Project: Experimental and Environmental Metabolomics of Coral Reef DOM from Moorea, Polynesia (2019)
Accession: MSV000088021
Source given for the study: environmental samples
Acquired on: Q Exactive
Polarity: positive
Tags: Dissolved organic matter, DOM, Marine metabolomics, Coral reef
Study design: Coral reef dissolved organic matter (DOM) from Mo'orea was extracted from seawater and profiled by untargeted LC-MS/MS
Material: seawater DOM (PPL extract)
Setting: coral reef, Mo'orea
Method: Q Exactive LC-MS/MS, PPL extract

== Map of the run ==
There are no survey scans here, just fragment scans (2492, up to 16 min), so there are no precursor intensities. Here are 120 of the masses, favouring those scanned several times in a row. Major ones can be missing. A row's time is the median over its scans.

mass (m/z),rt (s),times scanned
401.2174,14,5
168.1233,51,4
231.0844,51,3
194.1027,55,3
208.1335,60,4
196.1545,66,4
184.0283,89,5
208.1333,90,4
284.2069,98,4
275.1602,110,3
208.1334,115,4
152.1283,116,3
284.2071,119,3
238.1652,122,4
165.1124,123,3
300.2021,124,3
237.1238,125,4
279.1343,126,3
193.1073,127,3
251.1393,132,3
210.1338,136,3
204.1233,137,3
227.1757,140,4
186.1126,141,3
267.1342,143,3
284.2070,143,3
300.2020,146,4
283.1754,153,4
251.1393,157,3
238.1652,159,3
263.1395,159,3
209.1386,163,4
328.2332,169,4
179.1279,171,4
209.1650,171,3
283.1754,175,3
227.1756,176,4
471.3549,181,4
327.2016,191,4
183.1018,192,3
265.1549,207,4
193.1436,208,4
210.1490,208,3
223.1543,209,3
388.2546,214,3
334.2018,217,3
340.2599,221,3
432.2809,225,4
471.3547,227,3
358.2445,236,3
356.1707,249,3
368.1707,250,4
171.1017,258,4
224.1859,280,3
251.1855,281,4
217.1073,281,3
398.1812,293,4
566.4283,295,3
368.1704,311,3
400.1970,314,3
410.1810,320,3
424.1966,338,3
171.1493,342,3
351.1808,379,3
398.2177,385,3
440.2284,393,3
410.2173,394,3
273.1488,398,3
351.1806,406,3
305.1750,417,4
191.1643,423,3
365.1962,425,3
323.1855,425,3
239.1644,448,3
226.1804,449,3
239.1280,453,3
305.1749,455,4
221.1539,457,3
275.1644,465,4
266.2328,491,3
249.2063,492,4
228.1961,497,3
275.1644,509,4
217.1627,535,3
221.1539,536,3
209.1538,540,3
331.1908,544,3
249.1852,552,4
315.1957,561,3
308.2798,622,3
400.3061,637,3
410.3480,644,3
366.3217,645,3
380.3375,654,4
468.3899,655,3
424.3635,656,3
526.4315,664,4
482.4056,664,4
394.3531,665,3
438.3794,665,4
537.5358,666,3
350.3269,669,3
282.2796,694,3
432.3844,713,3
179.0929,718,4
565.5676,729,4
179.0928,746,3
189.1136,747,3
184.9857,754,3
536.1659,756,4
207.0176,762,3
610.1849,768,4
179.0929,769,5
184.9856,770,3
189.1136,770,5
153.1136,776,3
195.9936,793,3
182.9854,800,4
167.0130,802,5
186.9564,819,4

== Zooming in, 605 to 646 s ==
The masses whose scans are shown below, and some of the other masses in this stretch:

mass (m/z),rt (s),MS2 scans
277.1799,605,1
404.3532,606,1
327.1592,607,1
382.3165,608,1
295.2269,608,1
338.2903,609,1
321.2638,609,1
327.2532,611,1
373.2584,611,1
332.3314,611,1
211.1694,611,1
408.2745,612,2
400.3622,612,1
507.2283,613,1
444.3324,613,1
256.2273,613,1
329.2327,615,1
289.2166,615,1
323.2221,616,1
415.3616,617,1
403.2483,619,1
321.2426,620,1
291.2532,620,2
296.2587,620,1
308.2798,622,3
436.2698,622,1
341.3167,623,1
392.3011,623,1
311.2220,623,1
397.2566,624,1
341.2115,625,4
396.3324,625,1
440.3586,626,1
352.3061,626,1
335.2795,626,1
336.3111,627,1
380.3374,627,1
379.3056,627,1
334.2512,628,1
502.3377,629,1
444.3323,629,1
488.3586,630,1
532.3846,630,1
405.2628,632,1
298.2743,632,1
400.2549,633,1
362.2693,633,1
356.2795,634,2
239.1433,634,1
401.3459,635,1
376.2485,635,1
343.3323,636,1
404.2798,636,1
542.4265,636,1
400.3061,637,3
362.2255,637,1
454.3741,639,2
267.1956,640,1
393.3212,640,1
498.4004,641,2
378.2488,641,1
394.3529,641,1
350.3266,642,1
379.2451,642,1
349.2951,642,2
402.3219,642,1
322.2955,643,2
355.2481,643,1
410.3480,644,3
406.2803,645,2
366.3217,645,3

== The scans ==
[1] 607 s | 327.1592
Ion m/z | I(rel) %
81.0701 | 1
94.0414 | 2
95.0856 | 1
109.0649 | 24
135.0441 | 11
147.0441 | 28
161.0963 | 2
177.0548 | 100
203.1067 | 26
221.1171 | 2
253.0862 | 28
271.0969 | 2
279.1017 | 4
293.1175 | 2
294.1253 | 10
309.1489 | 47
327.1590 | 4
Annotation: The ion is C20H23O4+. (p = 0.99).
Peak formulas, by exact mass: 109.0649 C7H9O+; 135.0441 C8H7O2+; 147.0441 C9H7O2+; 177.0548 C10H9O3+; 203.1067 C13H15O2+; 253.0862 C16H13O3+ (C4H10O lost); 294.1253 C19H18O3+•; 309.1489 C20H21O3+ (H2O lost); 327.1590 C20H23O4+ precursor

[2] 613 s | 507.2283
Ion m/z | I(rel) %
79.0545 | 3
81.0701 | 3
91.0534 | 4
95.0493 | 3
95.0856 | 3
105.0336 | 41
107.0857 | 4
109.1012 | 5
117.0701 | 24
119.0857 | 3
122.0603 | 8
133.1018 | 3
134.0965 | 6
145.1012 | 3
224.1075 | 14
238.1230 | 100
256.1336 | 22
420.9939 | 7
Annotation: C32H31N2O4+; most likely C32H30N2O4 as [M+H]+. No structure assigned. (p = 1.00). Likely class: Carboxylic acids and derivatives.
Candidates for C32H30N2O4 [M+H]+, with the chance of each: Asperphenamate, O=C(NC(COC(=O)C(Cc1ccccc1)NC(=O)c1ccccc1)Cc1ccccc1)c1ccccc1, p=16%; other, p=84%
Peak formulas, by exact mass: 105.0336 C7H5O+; 107.0857 C8H11+; 109.1012 C8H13+; 117.0701 C9H9+; 122.0603 C7H8NO+; 134.0965 C9H12N+; 224.1075 C15H14NO+; 238.1230 C16H16NO+; 256.1336 C16H18NO2+

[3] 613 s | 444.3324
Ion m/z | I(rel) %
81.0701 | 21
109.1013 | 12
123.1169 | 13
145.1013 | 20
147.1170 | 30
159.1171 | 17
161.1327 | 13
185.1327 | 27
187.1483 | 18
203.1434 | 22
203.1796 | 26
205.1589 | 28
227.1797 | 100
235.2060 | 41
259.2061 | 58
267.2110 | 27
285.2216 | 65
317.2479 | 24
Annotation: Ion formula probably C24H46NO6+. This scan alone may not settle the call. (p = 0.82).
Peak formulas, by exact mass: 81.0701 C6H9+; 109.1013 C8H13+; 123.1169 C9H15+; 147.1170 C11H15+; 159.1171 C12H15+; 161.1327 C12H17+; 185.1327 C14H17+; 187.1483 C14H19+; 203.1434 C14H19O+; 203.1796 C15H23+; 205.1589 C14H21O+; 227.1797 C17H23+; 235.2060 C16H27O+; 317.2479 C21H33O2+

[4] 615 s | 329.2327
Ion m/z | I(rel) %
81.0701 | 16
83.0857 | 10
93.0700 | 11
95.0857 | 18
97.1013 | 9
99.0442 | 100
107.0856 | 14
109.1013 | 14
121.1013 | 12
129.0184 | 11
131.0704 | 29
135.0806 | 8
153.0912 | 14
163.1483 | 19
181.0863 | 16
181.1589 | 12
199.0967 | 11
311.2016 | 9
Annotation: The ion is C18H33O5+. (p = 0.99).
Peak formulas, by exact mass: 81.0701 C6H9+; 83.0857 C6H11+; 93.0700 C7H9+; 95.0857 C7H11+; 97.1013 C7H13+; 99.0442 C5H7O2+; 107.0856 C8H11+; 109.1013 C8H13+; 129.0184 C5H5O4+; 131.0704 C6H11O3+; 135.0806 C9H11O+; 153.0912 C9H13O2+; 163.1483 C12H19+; 181.1589 C12H21O+; 199.0967 C10H15O4+

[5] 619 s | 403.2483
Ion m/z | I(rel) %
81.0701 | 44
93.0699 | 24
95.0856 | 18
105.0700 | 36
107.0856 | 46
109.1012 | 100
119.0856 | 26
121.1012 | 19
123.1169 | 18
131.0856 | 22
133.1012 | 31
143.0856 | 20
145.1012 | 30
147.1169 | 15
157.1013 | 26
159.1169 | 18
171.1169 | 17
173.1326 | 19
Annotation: C24H35O5+; most likely C24H34O5 as [M+H]+. No structure assigned. (p = 0.84).
Peak formulas, by exact mass: 81.0701 C6H9+; 93.0699 C7H9+; 95.0856 C7H11+; 105.0700 C8H9+; 107.0856 C8H11+; 109.1012 C8H13+; 119.0856 C9H11+; 123.1169 C9H15+; 131.0856 C10H11+; 143.0856 C11H11+; 147.1169 C11H15+; 157.1013 C12H13+; 159.1169 C12H15+; 171.1169 C13H15+; 173.1326 C13H17+

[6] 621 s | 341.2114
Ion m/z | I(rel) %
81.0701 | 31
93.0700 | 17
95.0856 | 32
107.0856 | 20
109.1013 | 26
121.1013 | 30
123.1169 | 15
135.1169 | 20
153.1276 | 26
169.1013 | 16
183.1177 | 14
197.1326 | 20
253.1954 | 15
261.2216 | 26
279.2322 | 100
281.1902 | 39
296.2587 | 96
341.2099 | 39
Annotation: Ion formula probably C22H29O3+. (p = 0.85).
Peak formulas, by exact mass: 81.0701 C6H9+; 93.0700 C7H9+; 95.0856 C7H11+; 107.0856 C8H11+; 109.1013 C8H13+; 123.1169 C9H15+; 135.1169 C10H15+; 153.1276 C10H17O+; 169.1013 C13H13+; 183.1177 C14H15+; 197.1326 C15H17+; 253.1954 C19H25+ (C3H4O3 lost); 281.1902 C20H25O+ (C2H4O2 lost); 341.2099 C22H29O3+ precursor

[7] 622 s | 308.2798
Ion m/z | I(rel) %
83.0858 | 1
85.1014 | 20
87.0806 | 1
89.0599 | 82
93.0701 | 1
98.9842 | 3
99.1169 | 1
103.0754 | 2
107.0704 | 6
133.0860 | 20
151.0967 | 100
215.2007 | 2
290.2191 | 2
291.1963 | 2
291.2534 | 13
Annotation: Tentatively 2-[2-(2-decoxyethoxy)ethoxy]ethanol, CCCCCCCCCCOCCOCCOCCO or a related isomer (C16H34O4, [M+NH4]+). (p = 0.56). Likely class: Organooxygen compounds.
Peak formulas, by exact mass: 85.1014 C6H13+; 107.0704 C4H11O3+; 151.0967 C6H15O4+; 291.2534 C16H35O4+ (NH3 lost)

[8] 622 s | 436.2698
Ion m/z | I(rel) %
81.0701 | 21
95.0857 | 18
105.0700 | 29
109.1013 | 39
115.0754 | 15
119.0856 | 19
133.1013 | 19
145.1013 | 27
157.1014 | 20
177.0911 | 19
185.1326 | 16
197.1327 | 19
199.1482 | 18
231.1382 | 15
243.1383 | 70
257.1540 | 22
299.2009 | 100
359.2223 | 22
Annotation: C24H38NO6+; most likely C24H34O6 as [M+NH4]+. No structure assigned. (p = 1.00).
Peak formulas, by exact mass: 81.0701 C6H9+; 95.0857 C7H11+; 105.0700 C8H9+; 109.1013 C8H13+; 115.0754 C6H11O2+; 119.0856 C9H11+; 157.1014 C12H13+; 177.0911 C11H13O2+; 185.1326 C14H17+; 197.1327 C15H17+; 199.1482 C15H19+; 231.1382 C15H19O2+; 243.1383 C16H19O2+; 257.1540 C17H21O2+; 299.2009 C20H27O2+; 359.2223 C22H31O4+ (C2H7NO2 lost)

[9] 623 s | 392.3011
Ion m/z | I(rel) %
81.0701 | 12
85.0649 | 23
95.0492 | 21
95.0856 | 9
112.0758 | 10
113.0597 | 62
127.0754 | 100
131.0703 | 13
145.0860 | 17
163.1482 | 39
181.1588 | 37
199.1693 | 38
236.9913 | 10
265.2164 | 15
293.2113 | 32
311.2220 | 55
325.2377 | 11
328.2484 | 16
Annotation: C20H42NO6+; most likely C20H38O6 as [M+NH4]+. No structure assigned. (p = 0.99).
Peak formulas, by exact mass: 81.0701 C6H9+; 85.0649 C5H9O+; 95.0492 C6H7O+; 95.0856 C7H11+; 113.0597 C6H9O2+; 127.0754 C7H11O2+; 131.0703 C6H11O3+; 163.1482 C12H19+; 181.1588 C12H21O+; 199.1693 C12H23O2+; 265.2164 C17H29O2+; 293.2113 C18H29O3+; 311.2220 C18H31O4+; 325.2377 C19H33O4+; 328.2484 C18H34NO4+

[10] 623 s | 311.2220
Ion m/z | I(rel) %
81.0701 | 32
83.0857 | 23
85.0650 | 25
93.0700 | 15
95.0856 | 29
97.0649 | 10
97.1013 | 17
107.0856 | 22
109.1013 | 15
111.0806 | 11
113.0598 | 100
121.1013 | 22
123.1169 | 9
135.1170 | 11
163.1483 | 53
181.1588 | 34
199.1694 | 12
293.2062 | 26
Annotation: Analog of FA 18:2;O; mass difference +13.9793, +O -H2. Ion C18H31O4+, neutral C18H30O4. The scaffold is a hypothesis.
Peak formulas, by exact mass: 81.0701 C6H9+; 83.0857 C6H11+; 85.0650 C5H9O+; 93.0700 C7H9+; 95.0856 C7H11+; 97.0649 C6H9O+; 97.1013 C7H13+; 107.0856 C8H11+; 109.1013 C8H13+; 111.0806 C7H11O+; 113.0598 C6H9O2+; 123.1169 C9H15+; 135.1170 C10H15+; 163.1483 C12H19+; 181.1588 C12H21O+

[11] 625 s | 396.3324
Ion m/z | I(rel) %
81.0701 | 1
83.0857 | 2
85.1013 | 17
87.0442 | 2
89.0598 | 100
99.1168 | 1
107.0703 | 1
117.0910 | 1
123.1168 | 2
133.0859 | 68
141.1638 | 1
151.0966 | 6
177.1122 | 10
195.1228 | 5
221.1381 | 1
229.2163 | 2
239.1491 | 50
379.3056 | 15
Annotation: Tentatively 2-[2-[2-[2-(2-decoxyethoxy)ethoxy]ethoxy]ethoxy]ethanol, CCCCCCCCCCOCCOCCOCCOCCOCCO or a related isomer (C20H42O6, [M+NH4]+). (p = 0.51). Likely class: Organooxygen compounds.
Peak formulas, by exact mass: 85.1013 C6H13+; 89.0598 C4H9O2+; 151.0966 C6H15O4+; 177.1122 C8H17O4+; 195.1228 C8H19O5+; 239.1491 C10H23O6+; 379.3056 C20H43O6+ (NH3 lost)

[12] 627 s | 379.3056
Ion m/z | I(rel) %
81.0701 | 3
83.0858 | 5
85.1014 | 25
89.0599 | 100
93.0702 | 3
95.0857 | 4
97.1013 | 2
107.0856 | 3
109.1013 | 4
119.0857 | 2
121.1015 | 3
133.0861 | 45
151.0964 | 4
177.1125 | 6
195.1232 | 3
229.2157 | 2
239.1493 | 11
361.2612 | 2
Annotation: Appears at about the same time as scan 11, and the two masses fit one molecule, C20H42O6, as [M+NH4]+ there and [M+H]+ here. So this ion is probably C20H43O6+.
Peak formulas, by exact mass: 83.0858 C6H11+; 85.1014 C6H13+; 89.0599 C4H9O2+; 95.0857 C7H11+; 177.1125 C8H17O4+; 239.1493 C10H23O6+

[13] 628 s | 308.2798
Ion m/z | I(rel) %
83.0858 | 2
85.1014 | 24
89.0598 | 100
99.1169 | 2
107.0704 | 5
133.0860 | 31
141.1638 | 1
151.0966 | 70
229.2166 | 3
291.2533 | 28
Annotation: Tentatively 2-[2-(2-decoxyethoxy)ethoxy]ethanol, CCCCCCCCCCOCCOCCOCCO or a related isomer (C16H34O4, [M+NH4]+). (p = 0.56). Likely class: Organooxygen compounds.
Peak formulas, by exact mass: 85.1014 C6H13+; 107.0704 C4H11O3+; 151.0966 C6H15O4+; 291.2533 C16H35O4+ (NH3 lost)

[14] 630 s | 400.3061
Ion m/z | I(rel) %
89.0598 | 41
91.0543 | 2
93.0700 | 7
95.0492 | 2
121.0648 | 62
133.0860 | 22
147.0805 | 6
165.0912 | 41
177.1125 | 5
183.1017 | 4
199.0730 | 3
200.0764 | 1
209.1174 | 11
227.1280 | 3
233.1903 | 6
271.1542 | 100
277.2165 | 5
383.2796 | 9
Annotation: [M+NH4]+ of C22H38O5, probably Triton X-45(n=4), CC(C)(C)CC(C)(C)c1ccc(OCCOCCOCCOCCO)cc1. (p = 0.79). Likely class: Benzene and substituted derivatives.
Candidates for C22H38O5 [M+NH4]+, with the chance of each: Triton X-45(n=4), CC(C)(C)CC(C)(C)c1ccc(OCCOCCOCCOCCO)cc1, p=79%; other, p=21%
Peak formulas, by exact mass: 93.0700 C7H9+; 121.0648 C8H9O+; 147.0805 C10H11O+; 165.0912 C10H13O2+; 209.1174 C12H17O3+; 271.1542 C14H23O5+ from *c1ccc(OCCOCCOCCOCCO)cc1; 383.2796 C22H39O5+ (NH3 lost)

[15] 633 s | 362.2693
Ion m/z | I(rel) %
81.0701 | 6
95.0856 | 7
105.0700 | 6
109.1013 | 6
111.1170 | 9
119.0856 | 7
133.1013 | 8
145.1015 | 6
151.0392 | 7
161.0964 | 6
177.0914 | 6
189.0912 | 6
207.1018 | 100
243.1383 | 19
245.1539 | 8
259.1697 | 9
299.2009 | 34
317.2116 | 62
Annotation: The ion is C22H36NO3+. (p = 1.00).
Peak formulas, by exact mass: 81.0701 C6H9+; 95.0856 C7H11+; 105.0700 C8H9+; 109.1013 C8H13+; 111.1170 C8H15+; 119.0856 C9H11+; 151.0392 C8H7O3+; 161.0964 C11H13O+; 177.0914 C11H13O2+; 189.0912 C12H13O2+; 207.1018 C12H15O3+; 245.1539 C16H21O2+; 259.1697 C17H23O2+; 299.2009 C20H27O2+; 317.2116 C20H29O3+ (C2H7N lost)

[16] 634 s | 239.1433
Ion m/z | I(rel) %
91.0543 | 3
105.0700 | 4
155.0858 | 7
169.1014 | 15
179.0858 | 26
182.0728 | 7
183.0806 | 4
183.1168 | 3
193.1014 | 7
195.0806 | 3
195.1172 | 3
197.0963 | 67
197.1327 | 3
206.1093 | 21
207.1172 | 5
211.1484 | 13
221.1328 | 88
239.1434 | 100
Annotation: The ion is C17H19O+. (p = 1.00).
Peak formulas, by exact mass: 105.0700 C8H9+; 155.0858 C12H11+ (C5H8O lost); 169.1014 C13H13+ (C4H6O lost); 179.0858 C14H11+ (C3H8O lost); 183.0806 C13H11O+ (C4H8 lost); 193.1014 C15H13+ (C2H6O lost); 197.0963 C14H13O+ (C3H6 lost); 206.1093 C16H14+•; 207.1172 C16H15+ (CH4O lost); 211.1484 C16H19+ (CO lost); 221.1328 C17H17+ (H2O lost); 239.1434 C17H19O+ precursor

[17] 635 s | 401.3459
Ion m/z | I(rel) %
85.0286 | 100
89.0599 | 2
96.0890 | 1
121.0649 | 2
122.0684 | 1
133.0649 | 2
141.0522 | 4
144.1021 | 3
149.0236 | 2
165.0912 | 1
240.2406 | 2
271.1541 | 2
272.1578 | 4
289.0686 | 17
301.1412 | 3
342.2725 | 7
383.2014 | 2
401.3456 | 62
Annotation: Ion formula probably C23H46NO4+. The selected precursor is its M+1 isotope peak. (p = 0.66)

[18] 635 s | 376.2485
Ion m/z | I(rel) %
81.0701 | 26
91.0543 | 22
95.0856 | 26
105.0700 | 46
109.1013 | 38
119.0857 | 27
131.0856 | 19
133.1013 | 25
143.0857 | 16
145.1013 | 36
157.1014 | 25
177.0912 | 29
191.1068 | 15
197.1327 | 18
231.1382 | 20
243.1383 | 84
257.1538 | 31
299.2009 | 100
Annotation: C22H34NO4+; most likely C22H30O4 as [M+NH4]+. No structure assigned. (p = 0.98).
Peak formulas, by exact mass: 81.0701 C6H9+; 91.0543 C7H7+; 95.0856 C7H11+; 105.0700 C8H9+; 109.1013 C8H13+; 119.0857 C9H11+; 131.0856 C10H11+; 143.0857 C11H11+; 157.1014 C12H13+; 177.0912 C11H13O2+; 191.1068 C12H15O2+; 197.1327 C15H17+; 231.1382 C15H19O2+; 243.1383 C16H19O2+; 257.1538 C17H21O2+; 299.2009 C20H27O2+ (C2H7NO2 lost)

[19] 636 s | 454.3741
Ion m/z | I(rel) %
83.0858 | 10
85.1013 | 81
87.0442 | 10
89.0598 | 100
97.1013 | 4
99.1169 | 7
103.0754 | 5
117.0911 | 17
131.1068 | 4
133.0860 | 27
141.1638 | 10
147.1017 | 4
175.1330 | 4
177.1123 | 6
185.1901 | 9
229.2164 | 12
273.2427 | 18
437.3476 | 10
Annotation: Tentatively CCCCCCCCCCCOCCOCCOCCOCCOCCOCCO or a related isomer (C23H48O7, [M+NH4]+). (p = 0.51). Likely class: Organooxygen compounds.
Peak formulas, by exact mass: 83.0858 C6H11+; 85.1013 C6H13+; 87.0442 C4H7O2+; 89.0598 C4H9O2+; 99.1169 C7H15+; 103.0754 C5H11O2+; 117.0911 C6H13O2+; 131.1068 C7H15O2+; 141.1638 C10H21+; 147.1017 C7H15O3+; 175.1330 C9H19O3+; 177.1123 C8H17O4+; 185.1901 C12H25O+; 229.2164 C14H29O2+; 437.3476 C23H49O7+ (NH3 lost)

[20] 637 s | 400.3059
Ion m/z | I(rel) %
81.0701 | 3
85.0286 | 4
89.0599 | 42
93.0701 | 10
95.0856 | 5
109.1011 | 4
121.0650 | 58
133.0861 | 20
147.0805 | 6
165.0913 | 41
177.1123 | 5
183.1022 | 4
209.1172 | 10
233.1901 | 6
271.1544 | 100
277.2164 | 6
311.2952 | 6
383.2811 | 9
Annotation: Tentatively Triton X-45(n=4), CC(C)(C)CC(C)(C)c1ccc(OCCOCCOCCOCCO)cc1 or a related isomer (C22H38O5, [M+NH4]+). (p = 0.51).
Candidates for C22H38O5 [M+NH4]+, with the chance of each: Triton X-45(n=4), CC(C)(C)CC(C)(C)c1ccc(OCCOCCOCCOCCO)cc1, p=35%; other, p=65%
Peak formulas, by exact mass: 93.0701 C7H9+; 95.0856 C7H11+; 121.0650 C8H9O+; 147.0805 C10H11O+; 165.0913 C10H13O2+; 209.1172 C12H17O3+; 271.1544 C14H23O5+; 311.2952 C20H39O2+ (C2H3NO3 lost)

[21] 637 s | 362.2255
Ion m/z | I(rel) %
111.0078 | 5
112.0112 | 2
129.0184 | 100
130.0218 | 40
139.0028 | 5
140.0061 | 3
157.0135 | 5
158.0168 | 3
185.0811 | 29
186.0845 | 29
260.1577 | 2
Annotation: [M+H]+ of C18H32O7; probably Tributyl citrate, CCCCOC(=O)CC(O)(CC(=O)OCCCC)C(=O)OCCCC or a near isomer. The selected precursor is its M+1 isotope peak. (p = 0.87)

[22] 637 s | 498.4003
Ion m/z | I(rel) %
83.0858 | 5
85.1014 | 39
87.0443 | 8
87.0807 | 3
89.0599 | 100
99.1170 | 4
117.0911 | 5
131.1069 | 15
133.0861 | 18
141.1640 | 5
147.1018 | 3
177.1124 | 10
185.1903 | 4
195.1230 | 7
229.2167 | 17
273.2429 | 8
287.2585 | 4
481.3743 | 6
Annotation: Tentatively CCCCCCCCCCCOCCOCCOCCOCCOCCOCCOCCO or a related isomer (C25H52O8, [M+NH4]+). (p = 0.51). Likely class: Organooxygen compounds.
Peak formulas, by exact mass: 83.0858 C6H11+; 85.1014 C6H13+; 87.0443 C4H7O2+; 89.0599 C4H9O2+; 117.0911 C6H13O2+; 131.1069 C7H15O2+; 141.1640 C10H21+; 177.1124 C8H17O4+; 185.1903 C12H25O+; 195.1230 C8H19O5+; 229.2167 C14H29O2+; 273.2429 C16H33O3+; 481.3743 C25H53O8+ (NH3 lost)

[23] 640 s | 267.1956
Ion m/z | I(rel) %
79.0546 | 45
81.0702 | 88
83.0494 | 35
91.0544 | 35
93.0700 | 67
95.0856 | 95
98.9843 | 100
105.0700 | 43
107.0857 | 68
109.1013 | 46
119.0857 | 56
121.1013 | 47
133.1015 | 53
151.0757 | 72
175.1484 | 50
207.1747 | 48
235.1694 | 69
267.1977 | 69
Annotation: Neutral losses: CH4O to 235.1694, C2H4O2 to 207.1747. Small ions: 151.0757 C9H11O2+, 119.0857 C9H11+, 109.1013 C8H13+, 107.0857 C8H11+, 105.0700 C8H9+, 95.0856 C7H11+, 93.0700 C7H9+, 91.0544 C7H7+, 83.0494 C5H7O+, 81.0702 C6H9+, 79.0546 C6H7+. Often a marker: 91.0544 (benzyl or tropylium); isomers are possible.

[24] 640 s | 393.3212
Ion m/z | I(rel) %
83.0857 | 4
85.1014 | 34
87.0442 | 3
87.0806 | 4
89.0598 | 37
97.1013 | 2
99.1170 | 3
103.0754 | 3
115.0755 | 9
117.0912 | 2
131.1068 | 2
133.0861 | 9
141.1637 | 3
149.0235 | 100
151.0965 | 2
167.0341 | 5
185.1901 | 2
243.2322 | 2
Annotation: C21H45O6+; most likely C21H44O6 as [M+H]+. No structure assigned.

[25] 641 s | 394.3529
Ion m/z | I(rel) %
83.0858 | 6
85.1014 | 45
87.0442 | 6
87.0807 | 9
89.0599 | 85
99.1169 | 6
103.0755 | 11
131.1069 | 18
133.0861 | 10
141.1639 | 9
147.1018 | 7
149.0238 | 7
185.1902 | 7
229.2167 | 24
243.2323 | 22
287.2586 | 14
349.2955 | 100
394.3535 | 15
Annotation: C21H48NO5+; most likely C21H44O5 as [M+NH4]+. No structure assigned. This scan alone may not settle the call. (p = 0.84).
Peak formulas, by exact mass: 83.0858 C6H11+; 85.1014 C6H13+; 87.0442 C4H7O2+; 87.0807 C5H11O+; 99.1169 C7H15+; 103.0755 C5H11O2+; 131.1069 C7H15O2+; 141.1639 C10H21+; 147.1018 C7H15O3+; 185.1902 C12H25O+; 349.2955 C19H41O5+ (C2H7N lost); 394.3535 C21H48NO5+ precursor

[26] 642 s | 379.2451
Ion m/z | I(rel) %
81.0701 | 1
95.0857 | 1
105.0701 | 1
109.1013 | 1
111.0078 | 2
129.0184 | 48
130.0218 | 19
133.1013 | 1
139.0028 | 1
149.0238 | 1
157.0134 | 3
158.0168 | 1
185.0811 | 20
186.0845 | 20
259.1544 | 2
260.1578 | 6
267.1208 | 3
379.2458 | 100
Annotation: Ion formula probably C20H36NaO5+. This ion alone may not settle the call. (p = 0.67).
Peak formulas, by exact mass: 111.0078 C5H3O3+; 129.0184 C5H5O4+; 185.0811 C9H13O4+; 259.1544 C13H23O5+; 267.1208 C12H20NaO5+; 379.2458 C20H36NaO5+ precursor

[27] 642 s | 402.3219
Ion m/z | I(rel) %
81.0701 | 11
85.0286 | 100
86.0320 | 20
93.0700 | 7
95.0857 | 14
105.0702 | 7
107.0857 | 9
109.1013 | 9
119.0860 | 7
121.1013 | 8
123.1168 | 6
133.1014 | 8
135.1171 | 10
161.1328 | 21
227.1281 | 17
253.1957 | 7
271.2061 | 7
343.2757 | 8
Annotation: Ion formula probably C22H44NO5+. This scan alone may not settle the call. (p = 0.78).
Peak formulas, by exact mass: 81.0701 C6H9+; 85.0286 C4H5O2+; 93.0700 C7H9+; 95.0857 C7H11+; 105.0702 C8H9+; 107.0857 C8H11+; 109.1013 C8H13+; 119.0860 C9H11+; 123.1168 C9H15+; 135.1171 C10H15+; 161.1328 C12H17+; 271.2061 C19H27O+

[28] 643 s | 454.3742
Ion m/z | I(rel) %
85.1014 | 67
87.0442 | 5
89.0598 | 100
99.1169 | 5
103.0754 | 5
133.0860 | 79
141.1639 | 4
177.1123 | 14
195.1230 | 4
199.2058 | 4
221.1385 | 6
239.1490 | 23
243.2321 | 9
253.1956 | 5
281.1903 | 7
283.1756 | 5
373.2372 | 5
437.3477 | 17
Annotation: C23H52NO7+; most likely C23H48O7 as [M+NH4]+. No structure assigned. (p = 0.97). Likely class: Organooxygen compounds.
Candidates for C23H48O7 [M+NH4]+, with the chance of each: CCCCCCCCCCCOCCOCCOCCOCCOCCOCCO, p=10%; CCCCCCCCCCOCC(C)OCCOCCOCCOCCOCCO (in silico), p=10%; other, p=80%
Peak formulas, by exact mass: 85.1014 C6H13+; 87.0442 C4H7O2+; 89.0598 C4H9O2+; 99.1169 C7H15+; 103.0754 C5H11O2+; 141.1639 C10H21+; 177.1123 C8H17O4+; 221.1385 C10H21O5+; 239.1490 C10H23O6+; 243.2321 C15H31O2+; 283.1756 C12H27O7+; 437.3477 C23H49O7+ (NH3 lost)

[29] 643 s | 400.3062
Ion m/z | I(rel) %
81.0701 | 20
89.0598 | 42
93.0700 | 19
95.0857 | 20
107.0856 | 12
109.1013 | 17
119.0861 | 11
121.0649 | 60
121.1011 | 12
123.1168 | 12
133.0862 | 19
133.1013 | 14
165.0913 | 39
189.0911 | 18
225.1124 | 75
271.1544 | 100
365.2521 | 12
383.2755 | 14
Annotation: C22H42NO5+; most likely C22H38O5 as [M+NH4]+. No structure assigned. (p = 0.85).
Candidates for C22H38O5 [M+NH4]+, with the chance of each: misoprostol, CCCCC(C)(O)CC=CC1C(O)CC(=O)C1CCCCCCC(=O)OC, p=16%; 16,16-dimethyl Prostaglandin E1, CCCCC(C)(C)C(O)C=CC1C(O)CC(=O)C1CCCCCCC(=O)O, p=10%; 20-ethyl Prostaglandin F2-alpha, CCCCCCCC(O)C=CC1C(O)CC(O)C1CC=CCCCC(=O)O, p=3%; other, p=71%
Peak formulas, by exact mass: 81.0701 C6H9+; 93.0700 C7H9+; 95.0857 C7H11+; 107.0856 C8H11+; 109.1013 C8H13+; 119.0861 C9H11+; 121.0649 C8H9O+; 123.1168 C9H15+; 165.0913 C10H13O2+; 189.0911 C12H13O2+; 271.1544 C14H23O5+

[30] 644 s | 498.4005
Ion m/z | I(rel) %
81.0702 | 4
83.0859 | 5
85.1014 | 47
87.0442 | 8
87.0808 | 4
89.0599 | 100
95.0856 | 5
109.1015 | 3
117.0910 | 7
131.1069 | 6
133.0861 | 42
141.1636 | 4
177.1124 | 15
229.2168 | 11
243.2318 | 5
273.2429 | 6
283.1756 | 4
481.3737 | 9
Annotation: Tentatively CCCCCCCCCCCOCCOCCOCCOCCOCCOCCOCCO or a related isomer (C25H52O8, [M+NH4]+). (p = 0.50). Likely class: Organooxygen compounds.
Peak formulas, by exact mass: 83.0859 C6H11+; 85.1014 C6H13+; 87.0442 C4H7O2+; 89.0599 C4H9O2+; 95.0856 C7H11+; 117.0910 C6H13O2+; 131.1069 C7H15O2+; 177.1124 C8H17O4+; 229.2168 C14H29O2+; 243.2318 C15H31O2+; 273.2429 C16H33O3+; 481.3737 C25H53O8+ (NH3 lost)

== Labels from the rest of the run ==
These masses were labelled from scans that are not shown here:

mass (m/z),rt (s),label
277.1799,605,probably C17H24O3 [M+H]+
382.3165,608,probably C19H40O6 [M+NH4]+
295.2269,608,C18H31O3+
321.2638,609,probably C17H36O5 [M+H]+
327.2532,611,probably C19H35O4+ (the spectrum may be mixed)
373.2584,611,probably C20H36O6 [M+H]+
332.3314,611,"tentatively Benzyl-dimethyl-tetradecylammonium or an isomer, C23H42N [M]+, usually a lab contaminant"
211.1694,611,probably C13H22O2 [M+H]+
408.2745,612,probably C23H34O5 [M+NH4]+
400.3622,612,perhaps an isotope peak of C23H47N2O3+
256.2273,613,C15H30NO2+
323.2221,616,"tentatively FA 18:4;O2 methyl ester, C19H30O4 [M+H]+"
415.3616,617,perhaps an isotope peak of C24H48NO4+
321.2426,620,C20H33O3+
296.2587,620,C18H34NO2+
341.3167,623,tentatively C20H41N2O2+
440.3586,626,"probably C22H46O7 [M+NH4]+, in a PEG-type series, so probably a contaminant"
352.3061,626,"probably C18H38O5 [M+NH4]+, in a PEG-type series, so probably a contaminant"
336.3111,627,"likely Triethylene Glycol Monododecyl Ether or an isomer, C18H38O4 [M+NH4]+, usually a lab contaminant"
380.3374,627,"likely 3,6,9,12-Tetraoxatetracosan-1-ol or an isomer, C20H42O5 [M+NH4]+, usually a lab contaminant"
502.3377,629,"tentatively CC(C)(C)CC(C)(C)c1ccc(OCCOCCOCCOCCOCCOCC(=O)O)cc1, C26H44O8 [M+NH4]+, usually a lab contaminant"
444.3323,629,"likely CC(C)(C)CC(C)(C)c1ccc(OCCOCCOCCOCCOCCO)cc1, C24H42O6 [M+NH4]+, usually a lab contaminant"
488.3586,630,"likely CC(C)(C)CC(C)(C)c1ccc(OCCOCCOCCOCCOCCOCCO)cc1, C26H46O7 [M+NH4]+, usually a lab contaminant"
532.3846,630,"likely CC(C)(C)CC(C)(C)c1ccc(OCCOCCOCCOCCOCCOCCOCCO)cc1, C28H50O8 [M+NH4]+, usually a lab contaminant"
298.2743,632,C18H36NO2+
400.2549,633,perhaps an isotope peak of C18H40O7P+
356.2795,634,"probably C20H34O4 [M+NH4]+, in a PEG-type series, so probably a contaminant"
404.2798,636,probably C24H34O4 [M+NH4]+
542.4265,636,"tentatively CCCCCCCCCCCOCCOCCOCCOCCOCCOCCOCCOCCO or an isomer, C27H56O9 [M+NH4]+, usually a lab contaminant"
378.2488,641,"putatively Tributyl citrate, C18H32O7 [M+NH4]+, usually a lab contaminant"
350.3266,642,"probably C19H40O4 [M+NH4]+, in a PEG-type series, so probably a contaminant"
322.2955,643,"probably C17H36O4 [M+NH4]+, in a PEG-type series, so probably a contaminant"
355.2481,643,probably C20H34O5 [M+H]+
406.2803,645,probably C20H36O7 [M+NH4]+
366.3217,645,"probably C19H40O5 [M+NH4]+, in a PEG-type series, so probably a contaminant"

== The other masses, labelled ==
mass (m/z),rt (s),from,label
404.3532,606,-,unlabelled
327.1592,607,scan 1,C20H23O4+
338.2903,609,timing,probably [M+NH4]+ of the molecule that gives 321.2638 (C17H36O5)
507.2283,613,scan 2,probably C32H30N2O4 [M+H]+
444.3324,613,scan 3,"tentatively C24H46NO6+, in a PEG-type series, so probably a contaminant"
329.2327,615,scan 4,C18H33O5+
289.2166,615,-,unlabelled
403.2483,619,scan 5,probably C24H34O5 [M+H]+
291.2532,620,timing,"probably [M+H]+ of the molecule that gives 308.2798 (tentatively 2-[2-(2-decoxyethoxy)ethoxy]ethanol or an isomer), usually a lab contaminant"
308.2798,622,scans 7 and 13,"tentatively 2-[2-(2-decoxyethoxy)ethoxy]ethanol or an isomer, C16H34O4 [M+NH4]+, usually a lab contaminant"
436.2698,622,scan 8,probably C24H34O6 [M+NH4]+
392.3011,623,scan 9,probably C20H38O6 [M+NH4]+
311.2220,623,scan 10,C18H31O4+
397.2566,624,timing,probably [M+Na]+ of the molecule that gives 392.3011 (C20H38O6)
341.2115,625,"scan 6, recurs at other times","tentatively C22H29O3+ (perhaps background, or a peak's tail)"
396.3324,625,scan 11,"tentatively 2-[2-[2-[2-(2-decoxyethoxy)ethoxy]ethoxy]ethoxy]ethanol or an isomer, C20H42O6 [M+NH4]+, usually a lab contaminant"
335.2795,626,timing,"probably [M+H]+ of the molecule that gives 352.3061 (C18H38O5), in a PEG-type series, so probably a contaminant"
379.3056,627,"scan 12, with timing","probably [M+H]+ of the molecule that gives 396.3324 (C20H42O6), usually a lab contaminant"
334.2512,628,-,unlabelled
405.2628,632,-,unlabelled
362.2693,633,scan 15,C22H36NO3+
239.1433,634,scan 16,C17H19O+
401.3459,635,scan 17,perhaps an isotope peak of C23H46NO4+
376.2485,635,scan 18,probably C22H30O4 [M+NH4]+
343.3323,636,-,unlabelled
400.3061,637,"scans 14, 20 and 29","likely Triton X-45(n=4), C22H38O5 [M+NH4]+, usually a lab contaminant"
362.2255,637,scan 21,perhaps an isotope peak of C18H33O7+
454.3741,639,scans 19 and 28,"tentatively CCCCCCCCCCCOCCOCCOCCOCCOCCOCCO or an isomer, C23H48O7 [M+NH4]+, usually a lab contaminant"
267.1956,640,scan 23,unlabelled
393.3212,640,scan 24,probably C21H44O6 [M+H]+
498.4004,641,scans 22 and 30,"tentatively CCCCCCCCCCCOCCOCCOCCOCCOCCOCCOCCO or an isomer, C25H52O8 [M+NH4]+, usually a lab contaminant"
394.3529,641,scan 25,"probably C21H44O5 [M+NH4]+, in a PEG-type series, so probably a contaminant"
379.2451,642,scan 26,tentatively C20H36NaO5+
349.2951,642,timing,"probably [M+H]+ of the molecule that gives 366.3217 (C19H40O5), in a PEG-type series, so probably a contaminant"
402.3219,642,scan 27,tentatively C22H44NO5+
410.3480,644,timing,probably [M+NH4]+ of the molecule that gives 393.3212 (C21H44O6)

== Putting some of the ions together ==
- At 609 s, 2 masses probably come from one molecule, C17H36O5: 321.2638 [M+H]+ and 338.2903 [M+NH4]+.
- At 622 s, 2 masses probably come from one molecule, tentatively 2-[2-(2-decoxyethoxy)ethoxy]ethanol or an isomer (C16H34O4), usually a lab contaminant: 308.2798 [M+NH4]+ and 291.2532 [M+H]+.
- At 623 s, 2 masses probably come from one molecule, C20H38O6: 392.3011 [M+NH4]+ and 397.2566 [M+Na]+.
- At 625 s, 2 masses probably come from one molecule, tentatively 2-[2-[2-[2-(2-decoxyethoxy)ethoxy]ethoxy]ethoxy]ethanol or an isomer (C20H42O6), usually a lab contaminant: 396.3324 [M+NH4]+ and 379.3056 [M+H]+.
- At 626 s, 2 masses probably come from one molecule, C18H38O5, in a PEG-type series, so probably a contaminant: 352.3061 [M+NH4]+ and 335.2795 [M+H]+.
- At 640 s, 2 masses probably come from one molecule, C21H44O6: 393.3212 [M+H]+ and 410.3480 [M+NH4]+.
- At 645 s, 2 masses probably come from one molecule, C19H40O5, in a PEG-type series, so probably a contaminant: 366.3217 [M+NH4]+ and 349.2951 [M+H]+.